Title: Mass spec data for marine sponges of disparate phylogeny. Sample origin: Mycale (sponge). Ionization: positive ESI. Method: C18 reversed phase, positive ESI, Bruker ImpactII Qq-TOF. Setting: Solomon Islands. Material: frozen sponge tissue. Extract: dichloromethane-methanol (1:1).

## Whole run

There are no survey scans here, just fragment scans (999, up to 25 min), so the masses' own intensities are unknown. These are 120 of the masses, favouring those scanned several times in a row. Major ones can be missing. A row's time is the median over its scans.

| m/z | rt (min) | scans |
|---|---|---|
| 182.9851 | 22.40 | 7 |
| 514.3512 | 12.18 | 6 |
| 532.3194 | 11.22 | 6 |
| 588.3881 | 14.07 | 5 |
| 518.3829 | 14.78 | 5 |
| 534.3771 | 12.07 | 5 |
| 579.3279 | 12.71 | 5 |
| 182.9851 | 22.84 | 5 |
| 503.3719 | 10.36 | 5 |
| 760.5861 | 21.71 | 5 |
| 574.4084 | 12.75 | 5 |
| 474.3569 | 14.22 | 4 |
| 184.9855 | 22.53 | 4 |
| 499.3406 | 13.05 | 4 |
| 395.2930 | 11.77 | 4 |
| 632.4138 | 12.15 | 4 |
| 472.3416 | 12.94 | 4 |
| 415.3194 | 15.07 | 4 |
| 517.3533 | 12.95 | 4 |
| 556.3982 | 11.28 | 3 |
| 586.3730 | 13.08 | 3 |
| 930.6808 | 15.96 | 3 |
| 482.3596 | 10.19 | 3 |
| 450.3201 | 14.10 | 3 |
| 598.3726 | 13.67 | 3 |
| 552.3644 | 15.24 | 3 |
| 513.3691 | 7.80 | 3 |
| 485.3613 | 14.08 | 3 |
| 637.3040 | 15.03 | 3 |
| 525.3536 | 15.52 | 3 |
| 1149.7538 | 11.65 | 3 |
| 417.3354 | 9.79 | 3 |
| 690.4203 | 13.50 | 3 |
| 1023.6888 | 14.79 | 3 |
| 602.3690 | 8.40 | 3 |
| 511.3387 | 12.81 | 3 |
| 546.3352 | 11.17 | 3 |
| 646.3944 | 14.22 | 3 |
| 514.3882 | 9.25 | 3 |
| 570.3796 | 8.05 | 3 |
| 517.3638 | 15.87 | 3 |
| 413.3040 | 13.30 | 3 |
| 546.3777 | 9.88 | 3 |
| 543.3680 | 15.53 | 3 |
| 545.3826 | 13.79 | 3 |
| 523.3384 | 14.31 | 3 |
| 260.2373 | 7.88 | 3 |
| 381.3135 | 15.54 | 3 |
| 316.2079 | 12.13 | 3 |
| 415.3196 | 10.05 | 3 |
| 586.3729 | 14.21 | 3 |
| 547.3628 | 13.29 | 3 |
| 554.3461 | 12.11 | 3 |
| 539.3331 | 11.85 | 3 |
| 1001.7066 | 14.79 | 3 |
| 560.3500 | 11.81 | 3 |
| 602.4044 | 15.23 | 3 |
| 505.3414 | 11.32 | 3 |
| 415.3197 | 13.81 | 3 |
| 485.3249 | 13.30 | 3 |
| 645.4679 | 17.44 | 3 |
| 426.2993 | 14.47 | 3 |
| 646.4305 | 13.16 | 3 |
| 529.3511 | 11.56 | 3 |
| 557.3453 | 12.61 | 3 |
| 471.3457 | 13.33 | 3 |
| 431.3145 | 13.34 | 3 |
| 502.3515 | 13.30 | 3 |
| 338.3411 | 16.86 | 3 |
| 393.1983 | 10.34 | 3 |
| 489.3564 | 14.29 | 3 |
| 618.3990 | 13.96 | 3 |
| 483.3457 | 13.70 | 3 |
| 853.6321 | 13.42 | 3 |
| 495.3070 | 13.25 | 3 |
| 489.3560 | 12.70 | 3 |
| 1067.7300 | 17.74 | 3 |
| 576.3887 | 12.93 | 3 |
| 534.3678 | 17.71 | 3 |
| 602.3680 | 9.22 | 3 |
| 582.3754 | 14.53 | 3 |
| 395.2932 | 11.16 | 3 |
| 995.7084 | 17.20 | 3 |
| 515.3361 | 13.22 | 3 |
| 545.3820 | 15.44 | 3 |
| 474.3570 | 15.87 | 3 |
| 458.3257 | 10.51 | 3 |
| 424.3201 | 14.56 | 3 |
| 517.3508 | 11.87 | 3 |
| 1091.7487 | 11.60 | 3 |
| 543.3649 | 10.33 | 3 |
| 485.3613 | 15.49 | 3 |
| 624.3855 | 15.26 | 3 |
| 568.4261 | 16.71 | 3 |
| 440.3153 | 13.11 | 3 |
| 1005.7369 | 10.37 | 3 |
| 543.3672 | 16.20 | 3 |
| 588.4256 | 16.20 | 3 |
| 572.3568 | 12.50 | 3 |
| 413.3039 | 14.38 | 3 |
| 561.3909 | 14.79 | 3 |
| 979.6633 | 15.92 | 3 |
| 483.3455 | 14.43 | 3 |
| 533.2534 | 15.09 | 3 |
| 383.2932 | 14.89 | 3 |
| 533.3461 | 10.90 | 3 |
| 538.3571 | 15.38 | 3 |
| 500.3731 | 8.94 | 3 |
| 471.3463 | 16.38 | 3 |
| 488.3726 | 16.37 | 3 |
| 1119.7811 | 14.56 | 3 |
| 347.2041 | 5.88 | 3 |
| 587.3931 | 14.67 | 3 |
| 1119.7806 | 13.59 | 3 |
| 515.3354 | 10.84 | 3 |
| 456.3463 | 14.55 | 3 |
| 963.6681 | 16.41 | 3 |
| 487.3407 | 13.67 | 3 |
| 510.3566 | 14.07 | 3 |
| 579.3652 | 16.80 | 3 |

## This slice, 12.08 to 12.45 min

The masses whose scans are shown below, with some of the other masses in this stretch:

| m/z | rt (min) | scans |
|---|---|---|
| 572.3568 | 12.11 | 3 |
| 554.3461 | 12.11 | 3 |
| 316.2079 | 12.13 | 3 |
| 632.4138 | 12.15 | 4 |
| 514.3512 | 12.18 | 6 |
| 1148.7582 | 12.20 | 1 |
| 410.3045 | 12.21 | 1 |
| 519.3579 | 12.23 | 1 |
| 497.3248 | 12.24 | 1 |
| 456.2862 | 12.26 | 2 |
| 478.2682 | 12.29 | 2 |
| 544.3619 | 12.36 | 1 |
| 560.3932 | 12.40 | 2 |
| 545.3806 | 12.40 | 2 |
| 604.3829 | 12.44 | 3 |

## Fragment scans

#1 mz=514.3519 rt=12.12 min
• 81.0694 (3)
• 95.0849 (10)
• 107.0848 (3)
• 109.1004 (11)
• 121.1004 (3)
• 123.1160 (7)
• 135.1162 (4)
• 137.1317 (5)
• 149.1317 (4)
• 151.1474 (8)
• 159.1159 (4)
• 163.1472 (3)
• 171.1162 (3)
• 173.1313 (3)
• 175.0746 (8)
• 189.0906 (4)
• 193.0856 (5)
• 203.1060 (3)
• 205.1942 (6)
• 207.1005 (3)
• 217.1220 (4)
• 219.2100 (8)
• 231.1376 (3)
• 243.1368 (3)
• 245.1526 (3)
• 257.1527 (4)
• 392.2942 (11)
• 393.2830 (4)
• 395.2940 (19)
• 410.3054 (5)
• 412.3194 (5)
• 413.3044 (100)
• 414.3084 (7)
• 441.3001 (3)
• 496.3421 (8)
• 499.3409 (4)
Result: Fragments: 413.3044 C27H41O3+, 395.2940 C27H39O2+. Best ion formula, uncertain: C31H48NO5+.

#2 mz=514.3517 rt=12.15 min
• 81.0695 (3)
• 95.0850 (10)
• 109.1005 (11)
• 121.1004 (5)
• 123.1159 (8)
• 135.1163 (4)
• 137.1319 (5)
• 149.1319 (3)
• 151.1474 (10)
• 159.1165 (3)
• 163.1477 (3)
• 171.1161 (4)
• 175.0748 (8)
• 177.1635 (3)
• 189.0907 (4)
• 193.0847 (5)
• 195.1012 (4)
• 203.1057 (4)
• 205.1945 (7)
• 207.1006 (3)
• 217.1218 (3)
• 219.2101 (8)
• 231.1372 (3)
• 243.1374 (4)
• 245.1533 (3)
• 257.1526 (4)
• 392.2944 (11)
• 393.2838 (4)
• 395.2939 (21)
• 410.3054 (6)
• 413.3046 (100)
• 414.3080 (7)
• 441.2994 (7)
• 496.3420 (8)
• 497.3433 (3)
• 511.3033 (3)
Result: Best ion formula, uncertain: C31H48NO5+.

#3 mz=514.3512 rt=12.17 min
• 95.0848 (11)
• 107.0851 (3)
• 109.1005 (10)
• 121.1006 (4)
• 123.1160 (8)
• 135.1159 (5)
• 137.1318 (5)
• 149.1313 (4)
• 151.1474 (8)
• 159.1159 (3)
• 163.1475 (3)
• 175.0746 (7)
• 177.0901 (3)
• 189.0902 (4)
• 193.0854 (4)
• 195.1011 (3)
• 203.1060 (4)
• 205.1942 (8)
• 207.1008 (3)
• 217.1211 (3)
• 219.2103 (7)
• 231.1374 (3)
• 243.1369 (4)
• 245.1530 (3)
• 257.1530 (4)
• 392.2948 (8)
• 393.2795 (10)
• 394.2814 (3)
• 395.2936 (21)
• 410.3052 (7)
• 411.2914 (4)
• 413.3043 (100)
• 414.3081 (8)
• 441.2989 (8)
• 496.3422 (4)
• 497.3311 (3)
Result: Assigned product ions: 441.2989 C28H41O4+, 413.3043 C27H41O3+, 395.2936 C27H39O2+, 393.2795 C27H37O2+, 109.1005 C8H13+, 95.0848 C7H11+. Best ion formula, uncertain: C31H48NO5+.

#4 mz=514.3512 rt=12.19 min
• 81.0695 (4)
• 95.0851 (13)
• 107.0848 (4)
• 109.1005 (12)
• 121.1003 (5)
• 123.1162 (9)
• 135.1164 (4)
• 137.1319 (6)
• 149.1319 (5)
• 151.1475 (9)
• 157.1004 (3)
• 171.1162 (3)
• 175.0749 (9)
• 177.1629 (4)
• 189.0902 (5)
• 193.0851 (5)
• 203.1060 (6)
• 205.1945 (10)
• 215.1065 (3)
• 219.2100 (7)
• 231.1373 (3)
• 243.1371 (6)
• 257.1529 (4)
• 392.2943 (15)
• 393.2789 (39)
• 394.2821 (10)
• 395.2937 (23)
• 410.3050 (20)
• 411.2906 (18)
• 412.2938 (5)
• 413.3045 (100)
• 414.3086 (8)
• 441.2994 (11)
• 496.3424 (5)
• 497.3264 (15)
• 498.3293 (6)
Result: Neutral losses: NH3 to 497.3264. Best ion formula, uncertain: C31H48NO5+.

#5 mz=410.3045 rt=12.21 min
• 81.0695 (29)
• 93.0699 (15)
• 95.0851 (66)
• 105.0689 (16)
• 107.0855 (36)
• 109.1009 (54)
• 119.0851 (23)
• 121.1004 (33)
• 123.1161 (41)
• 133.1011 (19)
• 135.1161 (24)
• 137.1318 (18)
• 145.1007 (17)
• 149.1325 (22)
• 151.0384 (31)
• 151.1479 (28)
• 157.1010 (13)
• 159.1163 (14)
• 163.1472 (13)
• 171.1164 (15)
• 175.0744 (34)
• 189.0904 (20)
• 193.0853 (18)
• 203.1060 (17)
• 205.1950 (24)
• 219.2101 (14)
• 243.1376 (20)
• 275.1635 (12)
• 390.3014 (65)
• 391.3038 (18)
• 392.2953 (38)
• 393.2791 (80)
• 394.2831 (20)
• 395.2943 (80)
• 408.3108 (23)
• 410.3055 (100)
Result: Formula only (level 4): ion C27H40NO2+; adduct uncertain.

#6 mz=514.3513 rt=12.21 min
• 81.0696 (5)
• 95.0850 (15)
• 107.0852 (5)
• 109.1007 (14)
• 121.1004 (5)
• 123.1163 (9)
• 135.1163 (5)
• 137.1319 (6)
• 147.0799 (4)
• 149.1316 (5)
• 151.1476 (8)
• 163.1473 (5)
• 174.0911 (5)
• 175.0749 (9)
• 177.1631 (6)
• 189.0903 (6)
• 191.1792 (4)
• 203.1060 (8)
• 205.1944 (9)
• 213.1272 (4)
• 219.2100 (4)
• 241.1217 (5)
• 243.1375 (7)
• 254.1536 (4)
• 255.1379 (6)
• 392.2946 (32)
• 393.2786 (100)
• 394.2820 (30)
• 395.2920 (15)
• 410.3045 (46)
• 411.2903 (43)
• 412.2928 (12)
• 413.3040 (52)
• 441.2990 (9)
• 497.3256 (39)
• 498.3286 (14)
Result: Neutral losses: NH3 to 497.3256. Peaks explained: 497.3256 C31H45O5+, 413.3040 C27H41O3+, 411.2903 C27H39O3+, 410.3045 C27H40NO2+, 393.2786 C27H37O2+, 392.2946 C27H38NO+. Ion C31H48NO5+, likely [M+H]+ of C31H47NO5; structure open.

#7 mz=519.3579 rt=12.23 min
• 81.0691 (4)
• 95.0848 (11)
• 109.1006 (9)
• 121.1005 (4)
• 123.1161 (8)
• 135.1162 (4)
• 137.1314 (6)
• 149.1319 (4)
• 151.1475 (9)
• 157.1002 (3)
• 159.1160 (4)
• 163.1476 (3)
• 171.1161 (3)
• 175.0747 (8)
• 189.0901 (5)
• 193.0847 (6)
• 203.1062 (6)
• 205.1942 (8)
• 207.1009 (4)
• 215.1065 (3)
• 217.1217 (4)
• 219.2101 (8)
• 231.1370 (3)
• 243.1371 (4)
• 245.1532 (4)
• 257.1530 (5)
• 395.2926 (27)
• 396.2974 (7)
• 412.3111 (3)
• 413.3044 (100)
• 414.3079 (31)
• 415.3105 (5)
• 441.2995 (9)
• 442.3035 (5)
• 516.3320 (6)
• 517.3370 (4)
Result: Low-mass fragments fit 109.1006 C8H13+. Formula: undetermined. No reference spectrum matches.

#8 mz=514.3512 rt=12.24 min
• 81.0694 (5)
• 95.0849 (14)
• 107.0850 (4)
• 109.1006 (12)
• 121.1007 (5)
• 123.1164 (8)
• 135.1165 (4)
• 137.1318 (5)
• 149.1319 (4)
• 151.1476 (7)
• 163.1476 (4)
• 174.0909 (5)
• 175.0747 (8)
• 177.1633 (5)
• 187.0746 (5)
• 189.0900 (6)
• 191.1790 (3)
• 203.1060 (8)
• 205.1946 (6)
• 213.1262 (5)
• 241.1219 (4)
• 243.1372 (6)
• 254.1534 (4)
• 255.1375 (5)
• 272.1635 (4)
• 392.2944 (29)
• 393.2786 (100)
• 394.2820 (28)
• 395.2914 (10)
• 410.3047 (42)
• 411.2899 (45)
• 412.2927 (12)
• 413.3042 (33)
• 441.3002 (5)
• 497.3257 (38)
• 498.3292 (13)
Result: Neutral losses: NH3 to 497.3257. Ion C31H48NO5+, likely [M+H]+ of C31H47NO5; structure open.

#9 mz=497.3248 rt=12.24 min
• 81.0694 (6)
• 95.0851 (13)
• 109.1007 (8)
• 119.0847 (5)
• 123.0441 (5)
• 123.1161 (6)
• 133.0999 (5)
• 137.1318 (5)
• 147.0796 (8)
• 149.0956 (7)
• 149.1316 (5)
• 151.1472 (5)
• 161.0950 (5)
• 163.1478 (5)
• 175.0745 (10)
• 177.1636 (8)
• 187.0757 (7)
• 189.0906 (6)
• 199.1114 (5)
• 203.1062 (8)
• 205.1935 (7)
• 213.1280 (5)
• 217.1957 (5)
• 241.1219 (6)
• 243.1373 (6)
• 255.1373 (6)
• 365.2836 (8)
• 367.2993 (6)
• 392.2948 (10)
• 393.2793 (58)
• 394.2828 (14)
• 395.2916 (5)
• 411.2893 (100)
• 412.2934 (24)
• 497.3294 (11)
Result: Appears at about the same time as scan 6, and the two masses fit one molecule, C31H47NO5, as [M+H]+ there and [M+H-NH3]+ here. So this ion is probably C31H45O5+.
Chance of each structure: Coronalolide methyl ester, C=C1C(=O)OC2CC3C4(C)CCC(C(C)CCC=C(C)C=O)C4(C)CCC34CC4(CCC(=O)OC)C12 as [M+H]+, p=0.09 | CC(O)CC(=O)OC1CC2C3(C)CCCC4(CC4C)C3CCC2(C)C2CC(O)C3=C(C(=O)OC3C)C12C as [M+H-H2O]+, p=0.04 | none of these, p=0.87

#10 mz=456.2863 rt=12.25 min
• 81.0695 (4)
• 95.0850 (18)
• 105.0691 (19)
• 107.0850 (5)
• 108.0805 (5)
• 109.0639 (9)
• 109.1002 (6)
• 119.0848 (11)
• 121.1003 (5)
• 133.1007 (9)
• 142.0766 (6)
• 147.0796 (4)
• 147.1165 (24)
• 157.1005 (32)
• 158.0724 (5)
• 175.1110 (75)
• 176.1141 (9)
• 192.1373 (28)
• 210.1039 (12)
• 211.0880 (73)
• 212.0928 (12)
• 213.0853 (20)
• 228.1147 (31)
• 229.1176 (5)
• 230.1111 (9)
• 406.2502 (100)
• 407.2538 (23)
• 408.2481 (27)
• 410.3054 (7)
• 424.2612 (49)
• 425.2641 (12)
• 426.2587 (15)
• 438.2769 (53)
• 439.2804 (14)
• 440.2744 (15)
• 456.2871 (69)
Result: Neutral losses: H2O to 438.2769, CH4O to 424.2612. Best ion formula, uncertain: C25H43ClNO4+.

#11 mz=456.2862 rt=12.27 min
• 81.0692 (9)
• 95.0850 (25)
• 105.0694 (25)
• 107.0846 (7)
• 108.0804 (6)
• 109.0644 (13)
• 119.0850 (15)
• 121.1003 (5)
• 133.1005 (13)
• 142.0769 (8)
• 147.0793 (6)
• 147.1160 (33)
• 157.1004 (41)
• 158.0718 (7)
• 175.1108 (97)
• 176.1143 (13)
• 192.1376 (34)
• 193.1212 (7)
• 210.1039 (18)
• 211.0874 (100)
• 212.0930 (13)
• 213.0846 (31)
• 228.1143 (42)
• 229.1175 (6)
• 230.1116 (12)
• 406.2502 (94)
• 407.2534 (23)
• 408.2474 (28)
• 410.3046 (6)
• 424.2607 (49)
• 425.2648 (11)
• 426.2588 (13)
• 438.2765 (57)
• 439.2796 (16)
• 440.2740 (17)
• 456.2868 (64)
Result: Neutral losses: H2O to 438.2765, CH4O to 424.2607. Peaks explained: 438.2765 C25H41ClNO3+, 406.2502 C24H37ClNO2+, 211.0874 C12H16ClO+, 175.1108 C12H15O+. Best ion formula, uncertain: C25H43ClNO4+.

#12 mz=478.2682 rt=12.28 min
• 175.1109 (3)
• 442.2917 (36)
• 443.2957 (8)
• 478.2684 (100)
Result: Neutral losses: HCl to 442.2917. Ion C25H42ClNNaO4+, likely [M+Na]+ of C25H42ClNO4; structure open. This scan alone may not settle the call.

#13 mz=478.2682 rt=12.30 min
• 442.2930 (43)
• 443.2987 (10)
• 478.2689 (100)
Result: Neutral losses: HCl to 442.2930. Ion C25H42ClNNaO4+, likely [M+Na]+ of C25H42ClNO4; structure open. This scan alone may not settle the call.

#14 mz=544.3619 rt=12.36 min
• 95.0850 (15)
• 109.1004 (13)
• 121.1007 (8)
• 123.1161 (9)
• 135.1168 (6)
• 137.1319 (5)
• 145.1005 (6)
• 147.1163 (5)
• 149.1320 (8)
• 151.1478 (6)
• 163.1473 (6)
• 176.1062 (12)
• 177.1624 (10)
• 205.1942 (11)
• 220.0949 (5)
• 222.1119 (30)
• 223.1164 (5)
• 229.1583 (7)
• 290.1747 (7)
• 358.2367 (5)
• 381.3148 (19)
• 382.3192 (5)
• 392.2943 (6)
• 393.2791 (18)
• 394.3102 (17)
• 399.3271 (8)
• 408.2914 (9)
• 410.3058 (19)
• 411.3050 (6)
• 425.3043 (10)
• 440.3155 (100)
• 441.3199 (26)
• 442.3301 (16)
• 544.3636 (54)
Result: Low-mass fragments fit 163.1473 C12H19+, 149.1320 C11H17+, 145.1005 C11H13+, 109.1004 C8H13+, 95.0850 C7H11+. Ranked ion formulas (unconfirmed): C32H50NO6+, score 0.44. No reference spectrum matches.

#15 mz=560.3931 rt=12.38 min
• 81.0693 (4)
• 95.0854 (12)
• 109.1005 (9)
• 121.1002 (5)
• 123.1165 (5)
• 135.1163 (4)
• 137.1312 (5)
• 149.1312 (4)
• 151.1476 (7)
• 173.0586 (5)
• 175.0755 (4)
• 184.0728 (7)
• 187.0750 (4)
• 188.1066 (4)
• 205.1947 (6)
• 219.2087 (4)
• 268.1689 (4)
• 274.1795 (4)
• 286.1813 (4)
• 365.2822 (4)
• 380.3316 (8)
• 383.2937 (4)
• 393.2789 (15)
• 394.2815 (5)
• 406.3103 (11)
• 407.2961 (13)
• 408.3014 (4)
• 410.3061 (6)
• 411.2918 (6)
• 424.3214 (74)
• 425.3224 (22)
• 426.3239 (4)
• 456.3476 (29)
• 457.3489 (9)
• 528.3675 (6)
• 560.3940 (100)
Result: Neutral losses: C6H12O6 to 380.3316. Low-mass fragments fit 109.1005 C8H13+, 95.0854 C7H11+, 81.0693 C6H9+. Formula: undetermined. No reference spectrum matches.

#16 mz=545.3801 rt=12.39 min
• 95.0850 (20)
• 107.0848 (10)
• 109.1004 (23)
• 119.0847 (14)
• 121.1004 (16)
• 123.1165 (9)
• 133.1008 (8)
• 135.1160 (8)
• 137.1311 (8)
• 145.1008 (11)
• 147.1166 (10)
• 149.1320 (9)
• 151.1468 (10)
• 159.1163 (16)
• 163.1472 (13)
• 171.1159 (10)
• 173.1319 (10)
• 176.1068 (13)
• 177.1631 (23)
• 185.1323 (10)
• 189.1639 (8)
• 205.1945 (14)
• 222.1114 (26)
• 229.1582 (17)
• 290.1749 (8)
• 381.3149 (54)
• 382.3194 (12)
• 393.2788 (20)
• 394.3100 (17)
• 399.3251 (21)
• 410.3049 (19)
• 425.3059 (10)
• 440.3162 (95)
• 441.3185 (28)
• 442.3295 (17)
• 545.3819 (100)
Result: Low-mass fragments fit 173.1319 C13H17+, 159.1163 C12H15+, 147.1166 C11H15+, 145.1008 C11H13+, 95.0850 C7H11+. Formula: undetermined. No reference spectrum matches.

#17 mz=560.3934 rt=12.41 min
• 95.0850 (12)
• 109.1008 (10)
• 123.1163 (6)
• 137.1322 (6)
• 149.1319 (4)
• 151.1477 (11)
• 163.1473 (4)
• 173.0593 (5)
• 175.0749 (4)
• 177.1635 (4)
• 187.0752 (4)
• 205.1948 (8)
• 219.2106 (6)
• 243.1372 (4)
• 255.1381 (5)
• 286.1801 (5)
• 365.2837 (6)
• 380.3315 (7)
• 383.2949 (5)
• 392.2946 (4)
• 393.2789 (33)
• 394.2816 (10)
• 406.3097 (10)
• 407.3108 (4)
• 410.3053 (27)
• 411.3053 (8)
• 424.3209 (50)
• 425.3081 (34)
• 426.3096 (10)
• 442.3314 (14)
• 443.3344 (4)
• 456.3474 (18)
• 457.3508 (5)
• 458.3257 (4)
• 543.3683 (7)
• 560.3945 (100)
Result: Neutral losses: NH3 to 543.3683, C6H12O6 to 380.3315. Low-mass fragments fit 163.1473 C12H19+, 149.1319 C11H17+, 109.1008 C8H13+, 95.0850 C7H11+. Formula: undetermined. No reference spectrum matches.

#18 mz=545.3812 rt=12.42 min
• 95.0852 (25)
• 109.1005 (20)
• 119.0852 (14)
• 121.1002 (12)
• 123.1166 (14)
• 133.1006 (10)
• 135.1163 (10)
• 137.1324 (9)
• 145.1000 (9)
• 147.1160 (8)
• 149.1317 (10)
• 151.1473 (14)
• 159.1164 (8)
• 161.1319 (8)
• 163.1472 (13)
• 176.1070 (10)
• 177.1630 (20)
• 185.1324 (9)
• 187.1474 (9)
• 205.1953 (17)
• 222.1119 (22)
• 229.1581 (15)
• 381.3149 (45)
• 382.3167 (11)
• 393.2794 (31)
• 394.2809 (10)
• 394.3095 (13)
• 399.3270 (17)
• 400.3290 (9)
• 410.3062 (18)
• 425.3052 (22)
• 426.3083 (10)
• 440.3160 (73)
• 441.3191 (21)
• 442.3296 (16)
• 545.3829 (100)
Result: Low-mass fragments fit 149.1317 C11H17+, 133.1006 C10H13+, 119.0852 C9H11+, 109.1005 C8H13+, 95.0852 C7H11+. Formula: undetermined. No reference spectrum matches.

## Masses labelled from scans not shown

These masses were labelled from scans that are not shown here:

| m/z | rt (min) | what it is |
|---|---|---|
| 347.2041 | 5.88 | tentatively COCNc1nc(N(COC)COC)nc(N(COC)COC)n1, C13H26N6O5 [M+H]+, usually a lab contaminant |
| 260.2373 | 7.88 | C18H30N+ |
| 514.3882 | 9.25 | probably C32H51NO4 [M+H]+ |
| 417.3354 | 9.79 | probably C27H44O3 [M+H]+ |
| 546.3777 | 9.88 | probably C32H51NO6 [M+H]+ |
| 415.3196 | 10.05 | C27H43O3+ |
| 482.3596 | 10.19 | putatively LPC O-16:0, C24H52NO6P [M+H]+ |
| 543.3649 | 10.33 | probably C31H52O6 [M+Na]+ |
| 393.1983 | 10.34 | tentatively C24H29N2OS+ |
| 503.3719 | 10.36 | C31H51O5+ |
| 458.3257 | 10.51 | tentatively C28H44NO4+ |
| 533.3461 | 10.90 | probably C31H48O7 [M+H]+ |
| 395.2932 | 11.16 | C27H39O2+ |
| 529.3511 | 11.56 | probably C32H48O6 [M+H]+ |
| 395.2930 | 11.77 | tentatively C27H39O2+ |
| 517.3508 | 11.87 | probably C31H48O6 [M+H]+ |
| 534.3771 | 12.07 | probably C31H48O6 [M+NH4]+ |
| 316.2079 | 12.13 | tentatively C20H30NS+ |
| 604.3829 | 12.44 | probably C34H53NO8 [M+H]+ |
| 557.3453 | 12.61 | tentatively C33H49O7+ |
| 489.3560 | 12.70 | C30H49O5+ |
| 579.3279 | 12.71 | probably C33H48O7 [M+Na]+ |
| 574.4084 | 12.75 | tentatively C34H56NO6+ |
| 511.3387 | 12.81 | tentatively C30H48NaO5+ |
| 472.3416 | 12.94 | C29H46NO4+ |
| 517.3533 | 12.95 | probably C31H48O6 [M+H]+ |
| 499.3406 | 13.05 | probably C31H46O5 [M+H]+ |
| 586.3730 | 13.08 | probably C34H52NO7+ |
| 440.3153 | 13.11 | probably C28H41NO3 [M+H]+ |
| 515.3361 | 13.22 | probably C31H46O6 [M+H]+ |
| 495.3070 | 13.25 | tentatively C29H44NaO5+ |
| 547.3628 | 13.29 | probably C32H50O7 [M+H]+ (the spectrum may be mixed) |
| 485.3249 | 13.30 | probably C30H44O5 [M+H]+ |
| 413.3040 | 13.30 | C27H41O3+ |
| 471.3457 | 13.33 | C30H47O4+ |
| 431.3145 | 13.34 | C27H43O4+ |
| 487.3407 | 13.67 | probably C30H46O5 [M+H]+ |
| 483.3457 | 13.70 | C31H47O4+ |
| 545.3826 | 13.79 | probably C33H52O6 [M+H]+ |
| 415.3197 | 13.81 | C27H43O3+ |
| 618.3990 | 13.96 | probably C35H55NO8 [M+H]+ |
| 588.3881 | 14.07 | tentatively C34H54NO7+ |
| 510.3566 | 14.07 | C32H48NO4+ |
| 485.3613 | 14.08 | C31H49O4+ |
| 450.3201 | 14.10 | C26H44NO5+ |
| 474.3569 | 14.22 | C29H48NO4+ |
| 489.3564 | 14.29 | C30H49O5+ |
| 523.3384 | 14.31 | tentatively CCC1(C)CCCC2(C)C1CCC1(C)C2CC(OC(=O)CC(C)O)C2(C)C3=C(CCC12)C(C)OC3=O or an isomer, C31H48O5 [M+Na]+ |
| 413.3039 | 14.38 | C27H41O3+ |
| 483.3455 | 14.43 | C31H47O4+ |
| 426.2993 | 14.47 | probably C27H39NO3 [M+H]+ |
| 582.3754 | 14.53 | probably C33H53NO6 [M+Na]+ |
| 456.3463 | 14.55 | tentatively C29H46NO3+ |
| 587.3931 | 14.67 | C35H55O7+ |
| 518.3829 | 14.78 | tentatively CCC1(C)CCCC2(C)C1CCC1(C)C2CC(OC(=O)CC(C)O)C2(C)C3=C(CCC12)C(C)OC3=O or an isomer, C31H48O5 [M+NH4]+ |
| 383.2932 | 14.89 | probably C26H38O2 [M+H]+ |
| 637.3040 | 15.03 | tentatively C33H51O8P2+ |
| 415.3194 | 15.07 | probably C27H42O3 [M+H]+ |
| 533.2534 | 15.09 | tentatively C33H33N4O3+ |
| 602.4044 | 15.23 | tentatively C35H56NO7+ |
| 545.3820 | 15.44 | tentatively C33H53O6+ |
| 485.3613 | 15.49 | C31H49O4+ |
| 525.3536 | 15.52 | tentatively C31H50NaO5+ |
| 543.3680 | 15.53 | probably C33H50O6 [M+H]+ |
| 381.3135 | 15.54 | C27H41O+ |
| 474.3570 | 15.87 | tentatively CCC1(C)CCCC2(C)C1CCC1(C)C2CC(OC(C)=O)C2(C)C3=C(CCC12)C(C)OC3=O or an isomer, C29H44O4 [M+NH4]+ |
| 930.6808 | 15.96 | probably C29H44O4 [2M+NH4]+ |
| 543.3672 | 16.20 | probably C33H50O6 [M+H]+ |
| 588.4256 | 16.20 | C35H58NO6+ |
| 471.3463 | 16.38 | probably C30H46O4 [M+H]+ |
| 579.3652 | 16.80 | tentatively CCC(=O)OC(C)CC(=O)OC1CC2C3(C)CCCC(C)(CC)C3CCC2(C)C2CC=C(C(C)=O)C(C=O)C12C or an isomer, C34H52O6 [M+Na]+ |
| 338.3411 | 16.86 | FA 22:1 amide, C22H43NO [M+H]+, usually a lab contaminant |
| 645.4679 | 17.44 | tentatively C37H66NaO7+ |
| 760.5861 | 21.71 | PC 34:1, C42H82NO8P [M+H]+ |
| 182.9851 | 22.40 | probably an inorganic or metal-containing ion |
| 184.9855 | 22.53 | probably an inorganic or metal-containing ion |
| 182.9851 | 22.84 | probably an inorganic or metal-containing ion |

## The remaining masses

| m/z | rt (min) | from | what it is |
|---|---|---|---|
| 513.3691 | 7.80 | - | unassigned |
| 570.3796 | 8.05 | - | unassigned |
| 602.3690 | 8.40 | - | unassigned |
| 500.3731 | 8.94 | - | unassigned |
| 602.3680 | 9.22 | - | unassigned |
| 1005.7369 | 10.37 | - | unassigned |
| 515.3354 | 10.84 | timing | probably [M+H-H2O]+ of the molecule that gives 533.3461 (C31H48O7) |
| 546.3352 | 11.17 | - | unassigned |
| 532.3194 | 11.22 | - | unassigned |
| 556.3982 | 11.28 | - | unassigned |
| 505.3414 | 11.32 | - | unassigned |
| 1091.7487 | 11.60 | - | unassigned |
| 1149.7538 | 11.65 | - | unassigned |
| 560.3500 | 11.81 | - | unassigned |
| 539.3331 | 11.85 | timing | probably [M+Na]+ of the molecule that gives 517.3508 (C31H48O6) |
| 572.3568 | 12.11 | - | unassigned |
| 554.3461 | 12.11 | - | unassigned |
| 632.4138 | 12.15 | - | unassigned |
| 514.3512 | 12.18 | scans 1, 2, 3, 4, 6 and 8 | probably C31H47NO5 [M+H]+ |
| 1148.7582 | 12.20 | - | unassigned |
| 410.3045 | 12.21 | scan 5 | C27H40NO2+ |
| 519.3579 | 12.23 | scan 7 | unassigned |
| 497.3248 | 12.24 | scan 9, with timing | probably [M+H-NH3]+ of the molecule that gives 514.3512 (C31H47NO5) |
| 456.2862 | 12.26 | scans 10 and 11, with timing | probably [M+H]+ of the molecule that gives 478.2682 (C25H42ClNO4) |
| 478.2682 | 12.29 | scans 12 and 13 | probably C25H42ClNO4 [M+Na]+ |
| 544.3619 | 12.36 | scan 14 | unassigned |
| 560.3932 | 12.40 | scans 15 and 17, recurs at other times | unassigned (perhaps background, or a peak's tail) |
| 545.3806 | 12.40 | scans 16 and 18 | unassigned |
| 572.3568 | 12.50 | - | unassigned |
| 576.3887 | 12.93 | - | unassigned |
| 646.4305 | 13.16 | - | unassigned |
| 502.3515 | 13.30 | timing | probably [M+NH4]+ of the molecule that gives 485.3249 (C30H44O5) |
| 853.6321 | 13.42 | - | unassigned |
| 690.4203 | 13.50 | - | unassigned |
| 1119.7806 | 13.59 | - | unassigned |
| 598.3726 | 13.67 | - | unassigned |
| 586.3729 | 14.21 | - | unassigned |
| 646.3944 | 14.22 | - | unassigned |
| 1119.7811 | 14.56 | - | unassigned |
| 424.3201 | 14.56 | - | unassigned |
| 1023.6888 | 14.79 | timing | probably [2M+Na]+ of the molecule that gives 518.3829 (C31H48O5) |
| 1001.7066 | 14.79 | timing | probably [2M+H]+ of the molecule that gives 518.3829 (C31H48O5) |
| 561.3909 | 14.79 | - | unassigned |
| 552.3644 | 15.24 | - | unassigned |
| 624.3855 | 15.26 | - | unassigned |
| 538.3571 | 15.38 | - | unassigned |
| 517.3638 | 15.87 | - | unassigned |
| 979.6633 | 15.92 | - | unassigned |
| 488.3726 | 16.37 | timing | probably [M+NH4]+ of the molecule that gives 471.3463 (C30H46O4) |
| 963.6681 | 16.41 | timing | probably [2M+Na]+ of the molecule that gives 471.3463 (C30H46O4) |
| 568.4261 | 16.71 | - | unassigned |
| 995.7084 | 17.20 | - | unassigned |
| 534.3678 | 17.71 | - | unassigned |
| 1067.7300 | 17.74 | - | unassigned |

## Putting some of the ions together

- At 10.90 min, 2 masses probably come from one molecule, C31H48O7: 533.3461 [M+H]+ and 515.3354 [M+H-H2O]+.
- At 11.87 min, 2 masses probably come from one molecule, C31H48O6: 517.3508 [M+H]+ and 539.3331 [M+Na]+.
- At 12.18 min, 2 masses probably come from one molecule, C31H47NO5: 514.3512 [M+H]+ and 497.3248 [M+H-NH3]+.
- At 12.29 min, 2 masses probably come from one molecule, C25H42ClNO4: 478.2682 [M+Na]+ and 456.2862 [M+H]+.
- At 13.30 min, 2 masses probably come from one molecule, C30H44O5: 485.3249 [M+H]+ and 502.3515 [M+NH4]+.
- At 14.78 min, 3 masses probably come from one molecule, tentatively CCC1(C)CCCC2(C)C1CCC1(C)C2CC(OC(=O)CC(C)O)C2(C)C3=C(CCC12)C(C)OC3=O or an isomer (C31H48O5): 518.3829 [M+NH4]+, 1001.7066 [2M+H]+ and 1023.6888 [2M+Na]+.
- At 16.38 min, 3 masses probably come from one molecule, C30H46O4: 471.3463 [M+H]+, 488.3726 [M+NH4]+ and 963.6681 [2M+Na]+.